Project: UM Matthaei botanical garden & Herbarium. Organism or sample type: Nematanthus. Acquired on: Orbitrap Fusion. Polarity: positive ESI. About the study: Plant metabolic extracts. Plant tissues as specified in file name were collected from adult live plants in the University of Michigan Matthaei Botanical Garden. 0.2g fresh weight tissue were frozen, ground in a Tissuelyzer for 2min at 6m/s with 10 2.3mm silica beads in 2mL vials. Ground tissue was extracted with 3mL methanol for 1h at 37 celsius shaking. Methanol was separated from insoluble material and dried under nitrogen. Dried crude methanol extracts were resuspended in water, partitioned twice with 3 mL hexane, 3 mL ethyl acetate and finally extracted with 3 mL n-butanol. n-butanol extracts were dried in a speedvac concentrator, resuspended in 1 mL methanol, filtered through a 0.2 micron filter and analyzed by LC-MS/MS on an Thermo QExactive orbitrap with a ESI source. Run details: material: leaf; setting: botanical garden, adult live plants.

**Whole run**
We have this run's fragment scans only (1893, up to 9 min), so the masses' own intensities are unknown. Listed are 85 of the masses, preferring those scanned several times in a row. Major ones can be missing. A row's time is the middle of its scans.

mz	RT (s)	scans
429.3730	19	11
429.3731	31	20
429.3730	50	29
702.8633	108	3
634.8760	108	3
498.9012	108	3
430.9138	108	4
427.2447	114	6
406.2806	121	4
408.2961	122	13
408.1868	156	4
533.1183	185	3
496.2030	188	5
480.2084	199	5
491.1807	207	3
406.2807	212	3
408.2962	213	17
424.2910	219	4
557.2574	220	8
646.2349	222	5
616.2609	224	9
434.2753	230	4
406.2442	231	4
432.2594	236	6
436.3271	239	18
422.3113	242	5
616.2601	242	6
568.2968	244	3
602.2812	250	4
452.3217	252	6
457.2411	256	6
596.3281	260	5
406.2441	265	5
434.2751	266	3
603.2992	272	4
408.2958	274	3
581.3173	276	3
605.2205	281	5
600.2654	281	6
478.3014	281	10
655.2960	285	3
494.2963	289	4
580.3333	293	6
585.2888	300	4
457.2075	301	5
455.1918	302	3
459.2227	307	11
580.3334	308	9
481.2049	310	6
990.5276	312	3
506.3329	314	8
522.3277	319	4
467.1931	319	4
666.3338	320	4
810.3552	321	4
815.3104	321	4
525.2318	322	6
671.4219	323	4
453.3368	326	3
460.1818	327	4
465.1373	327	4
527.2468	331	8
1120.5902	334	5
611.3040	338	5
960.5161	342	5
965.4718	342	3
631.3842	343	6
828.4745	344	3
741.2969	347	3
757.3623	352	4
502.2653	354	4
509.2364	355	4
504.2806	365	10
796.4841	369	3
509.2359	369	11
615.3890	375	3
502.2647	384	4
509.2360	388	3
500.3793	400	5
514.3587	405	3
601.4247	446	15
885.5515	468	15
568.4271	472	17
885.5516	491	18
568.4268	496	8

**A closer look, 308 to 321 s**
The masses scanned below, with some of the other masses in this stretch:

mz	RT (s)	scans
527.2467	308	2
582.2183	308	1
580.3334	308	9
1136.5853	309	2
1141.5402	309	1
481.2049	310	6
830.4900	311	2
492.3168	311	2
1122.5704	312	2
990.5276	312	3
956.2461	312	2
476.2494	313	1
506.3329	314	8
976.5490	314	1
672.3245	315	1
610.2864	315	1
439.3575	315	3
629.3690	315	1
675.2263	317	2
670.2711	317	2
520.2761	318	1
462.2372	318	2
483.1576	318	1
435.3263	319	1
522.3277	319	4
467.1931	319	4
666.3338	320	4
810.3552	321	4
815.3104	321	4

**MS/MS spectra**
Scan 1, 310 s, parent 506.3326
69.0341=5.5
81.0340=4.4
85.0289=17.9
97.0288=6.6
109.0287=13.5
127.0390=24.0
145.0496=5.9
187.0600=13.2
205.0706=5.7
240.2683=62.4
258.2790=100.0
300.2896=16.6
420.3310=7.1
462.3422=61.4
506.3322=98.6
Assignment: Best ion formula, uncertain: C25H48NO9+.

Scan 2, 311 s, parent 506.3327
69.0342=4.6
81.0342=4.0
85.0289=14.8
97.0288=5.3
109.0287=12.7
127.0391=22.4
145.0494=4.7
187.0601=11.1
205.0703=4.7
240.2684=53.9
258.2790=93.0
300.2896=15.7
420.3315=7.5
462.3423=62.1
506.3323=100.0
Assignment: Best ion formula, uncertain: C25H48NO9+.

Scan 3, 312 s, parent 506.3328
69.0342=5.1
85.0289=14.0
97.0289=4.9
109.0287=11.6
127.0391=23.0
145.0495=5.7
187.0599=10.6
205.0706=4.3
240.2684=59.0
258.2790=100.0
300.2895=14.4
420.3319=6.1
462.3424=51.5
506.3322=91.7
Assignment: Best ion formula, uncertain: C25H48NO9+.

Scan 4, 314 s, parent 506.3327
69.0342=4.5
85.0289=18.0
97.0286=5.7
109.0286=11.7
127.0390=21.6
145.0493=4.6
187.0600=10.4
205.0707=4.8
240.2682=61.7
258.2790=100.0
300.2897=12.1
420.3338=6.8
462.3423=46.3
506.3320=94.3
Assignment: Best ion formula, uncertain: C25H48NO9+.

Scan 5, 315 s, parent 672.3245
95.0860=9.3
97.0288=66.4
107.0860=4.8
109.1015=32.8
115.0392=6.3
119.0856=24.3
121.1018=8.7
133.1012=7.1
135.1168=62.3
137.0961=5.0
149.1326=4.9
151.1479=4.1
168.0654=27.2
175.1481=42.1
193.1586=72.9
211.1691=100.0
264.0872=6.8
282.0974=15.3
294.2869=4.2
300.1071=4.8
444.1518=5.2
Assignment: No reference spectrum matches. Ranked ion formulas (unconfirmed): C32H50NO14+ 0.36. Fragments with one fitting formula: 168.0654 C8H10NO3+, 135.1168 C10H15+, 119.0856 C9H11+, 109.1015 C8H13+, 97.0288 C5H5O2+.

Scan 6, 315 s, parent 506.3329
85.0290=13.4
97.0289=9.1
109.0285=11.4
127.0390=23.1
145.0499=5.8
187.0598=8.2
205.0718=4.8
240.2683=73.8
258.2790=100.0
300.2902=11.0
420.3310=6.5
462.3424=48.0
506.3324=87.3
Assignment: Best ion formula, uncertain: C25H48NO9+.

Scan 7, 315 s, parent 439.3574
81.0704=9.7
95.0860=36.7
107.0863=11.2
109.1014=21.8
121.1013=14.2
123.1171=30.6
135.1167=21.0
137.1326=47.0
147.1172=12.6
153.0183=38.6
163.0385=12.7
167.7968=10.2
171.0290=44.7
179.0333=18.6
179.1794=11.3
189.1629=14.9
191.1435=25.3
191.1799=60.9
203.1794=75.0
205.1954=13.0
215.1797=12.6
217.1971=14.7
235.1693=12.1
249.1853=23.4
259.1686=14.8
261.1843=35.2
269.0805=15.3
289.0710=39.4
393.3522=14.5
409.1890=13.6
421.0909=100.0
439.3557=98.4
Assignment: Composition C30H47O2+; not identified further. Likely class: Prenol lipids.

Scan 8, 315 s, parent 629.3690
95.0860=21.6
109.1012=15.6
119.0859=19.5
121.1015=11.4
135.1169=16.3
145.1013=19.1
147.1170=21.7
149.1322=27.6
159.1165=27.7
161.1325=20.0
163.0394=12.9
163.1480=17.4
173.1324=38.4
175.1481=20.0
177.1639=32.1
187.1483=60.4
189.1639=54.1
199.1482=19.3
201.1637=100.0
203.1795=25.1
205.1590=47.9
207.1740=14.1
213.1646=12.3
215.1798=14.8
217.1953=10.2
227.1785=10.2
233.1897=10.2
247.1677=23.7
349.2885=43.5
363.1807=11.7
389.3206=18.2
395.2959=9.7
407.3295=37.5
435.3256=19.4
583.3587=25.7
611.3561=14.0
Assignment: Composition C36H53O9+; not identified further.

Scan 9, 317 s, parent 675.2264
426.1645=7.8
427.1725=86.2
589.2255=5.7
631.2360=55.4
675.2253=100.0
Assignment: Ion C31H40NaO15+, likely [M+Na]+ of C31H40O15; structure open. Likely class: Lignan glycosides.

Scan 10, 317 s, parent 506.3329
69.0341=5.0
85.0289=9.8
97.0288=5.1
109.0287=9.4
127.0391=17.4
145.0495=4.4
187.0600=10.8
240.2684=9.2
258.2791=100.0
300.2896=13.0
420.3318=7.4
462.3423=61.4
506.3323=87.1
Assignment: Best ion formula, uncertain: C25H48NO9+.

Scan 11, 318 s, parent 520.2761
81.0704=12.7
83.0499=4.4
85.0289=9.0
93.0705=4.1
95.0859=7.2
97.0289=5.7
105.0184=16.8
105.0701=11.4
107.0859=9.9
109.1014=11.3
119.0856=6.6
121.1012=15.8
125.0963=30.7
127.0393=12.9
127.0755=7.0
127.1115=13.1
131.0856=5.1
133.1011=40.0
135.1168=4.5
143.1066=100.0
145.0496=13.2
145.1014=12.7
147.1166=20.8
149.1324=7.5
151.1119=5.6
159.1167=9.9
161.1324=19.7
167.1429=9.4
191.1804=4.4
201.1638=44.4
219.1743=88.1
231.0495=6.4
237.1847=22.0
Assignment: Ion C24H42NO11+, likely [M+NH4]+ of C24H38O11; structure open.

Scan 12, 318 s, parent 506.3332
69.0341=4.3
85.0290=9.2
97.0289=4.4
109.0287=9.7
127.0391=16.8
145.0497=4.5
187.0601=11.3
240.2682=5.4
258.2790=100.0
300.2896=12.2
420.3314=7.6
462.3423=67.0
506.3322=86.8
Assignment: Best ion formula, uncertain: C25H48NO9+.

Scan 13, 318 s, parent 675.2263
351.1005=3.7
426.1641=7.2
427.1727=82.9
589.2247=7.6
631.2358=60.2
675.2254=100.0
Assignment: Ion C31H40NaO15+, likely [M+Na]+ of C31H40O15; structure open. Likely class: Lignan glycosides.

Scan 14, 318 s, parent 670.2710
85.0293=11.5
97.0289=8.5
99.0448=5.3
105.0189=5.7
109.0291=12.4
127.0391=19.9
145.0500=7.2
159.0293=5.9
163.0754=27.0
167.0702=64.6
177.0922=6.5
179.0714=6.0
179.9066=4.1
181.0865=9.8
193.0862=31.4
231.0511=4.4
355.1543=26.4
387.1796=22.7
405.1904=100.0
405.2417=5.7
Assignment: Appears at about the same time as scan 9, and the two masses fit one molecule, C31H40O15, as [M+Na]+ there and [M+NH4]+ here. The ion is then C31H44NO15+.

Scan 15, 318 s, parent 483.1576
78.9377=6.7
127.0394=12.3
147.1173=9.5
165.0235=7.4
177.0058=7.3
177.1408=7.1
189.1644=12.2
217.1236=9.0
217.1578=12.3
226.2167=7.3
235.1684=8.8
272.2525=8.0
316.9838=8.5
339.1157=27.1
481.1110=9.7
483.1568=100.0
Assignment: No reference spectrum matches. No formula scored well. Fragments with one fitting formula: 147.1173 C11H15+, 127.0394 C6H7O3+.

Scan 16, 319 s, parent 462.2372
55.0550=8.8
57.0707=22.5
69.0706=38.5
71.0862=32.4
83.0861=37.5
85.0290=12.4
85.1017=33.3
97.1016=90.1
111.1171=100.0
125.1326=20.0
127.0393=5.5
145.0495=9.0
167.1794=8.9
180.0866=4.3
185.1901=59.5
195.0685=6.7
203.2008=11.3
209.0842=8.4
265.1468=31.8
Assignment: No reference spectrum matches. No formula scored well. Fragments with one fitting formula: 125.1326 C9H17+, 111.1171 C8H15+, 97.1016 C7H13+, 85.1017 C6H13+, 83.0861 C6H11+.

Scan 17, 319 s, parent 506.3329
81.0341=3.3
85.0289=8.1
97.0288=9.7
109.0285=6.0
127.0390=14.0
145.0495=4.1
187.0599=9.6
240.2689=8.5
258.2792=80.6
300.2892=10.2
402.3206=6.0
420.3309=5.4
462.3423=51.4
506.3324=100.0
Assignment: Best ion formula, uncertain: C25H48NO9+.

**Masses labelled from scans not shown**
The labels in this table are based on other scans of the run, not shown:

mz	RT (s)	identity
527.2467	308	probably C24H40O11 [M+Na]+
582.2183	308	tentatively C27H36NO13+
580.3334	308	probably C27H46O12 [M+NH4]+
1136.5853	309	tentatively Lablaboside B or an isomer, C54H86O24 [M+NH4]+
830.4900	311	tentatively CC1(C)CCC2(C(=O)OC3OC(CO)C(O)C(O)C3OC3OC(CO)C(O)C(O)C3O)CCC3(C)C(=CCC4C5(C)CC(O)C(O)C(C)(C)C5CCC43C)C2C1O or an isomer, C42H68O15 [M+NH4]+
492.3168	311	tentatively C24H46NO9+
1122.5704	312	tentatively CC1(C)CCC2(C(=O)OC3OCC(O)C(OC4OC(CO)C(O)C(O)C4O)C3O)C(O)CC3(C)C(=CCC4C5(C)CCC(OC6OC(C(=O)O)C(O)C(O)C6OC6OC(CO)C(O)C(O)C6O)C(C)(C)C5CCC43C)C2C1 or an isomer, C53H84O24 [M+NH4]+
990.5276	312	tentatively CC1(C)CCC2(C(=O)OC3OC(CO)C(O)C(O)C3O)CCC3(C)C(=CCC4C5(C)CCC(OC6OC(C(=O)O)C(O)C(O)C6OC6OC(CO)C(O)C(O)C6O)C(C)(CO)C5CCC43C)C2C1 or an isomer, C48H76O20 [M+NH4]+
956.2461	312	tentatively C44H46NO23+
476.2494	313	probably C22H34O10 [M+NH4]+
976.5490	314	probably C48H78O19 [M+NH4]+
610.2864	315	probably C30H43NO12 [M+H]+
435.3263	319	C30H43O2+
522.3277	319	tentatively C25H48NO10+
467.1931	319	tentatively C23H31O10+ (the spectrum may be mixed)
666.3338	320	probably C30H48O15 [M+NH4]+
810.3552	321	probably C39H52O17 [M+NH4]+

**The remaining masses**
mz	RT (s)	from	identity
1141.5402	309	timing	probably [M+Na]+ of the molecule that gives 1136.5853 (tentatively Lablaboside B or an isomer)
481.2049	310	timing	probably [M+Na]+ of the molecule that gives 476.2494 (C22H34O10)
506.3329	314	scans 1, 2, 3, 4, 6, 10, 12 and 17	tentatively C25H48NO9+
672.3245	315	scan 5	no label
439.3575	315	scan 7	C30H47O2+
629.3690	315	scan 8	C36H53O9+
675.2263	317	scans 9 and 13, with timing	probably [M+Na]+ of the molecule that gives 670.2711 (C31H40O15)
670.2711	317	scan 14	probably C31H40O15 [M+NH4]+
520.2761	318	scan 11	probably C24H38O11 [M+NH4]+
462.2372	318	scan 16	no label
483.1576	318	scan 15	no label
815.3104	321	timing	probably [M+Na]+ of the molecule that gives 810.3552 (C39H52O17)

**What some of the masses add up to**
- At 309 s, 2 masses probably come from one molecule, tentatively Lablaboside B or an isomer (C54H86O24): 1136.5853 [M+NH4]+ and 1141.5402 [M+Na]+.
- At 313 s, 2 masses probably come from one molecule, C22H34O10: 476.2494 [M+NH4]+ and 481.2049 [M+Na]+.
- At 317 s, 2 masses probably come from one molecule, C31H40O15: 670.2711 [M+NH4]+ and 675.2263 [M+Na]+.
- At 321 s, 2 masses probably come from one molecule, C39H52O17: 810.3552 [M+NH4]+ and 815.3104 [M+Na]+.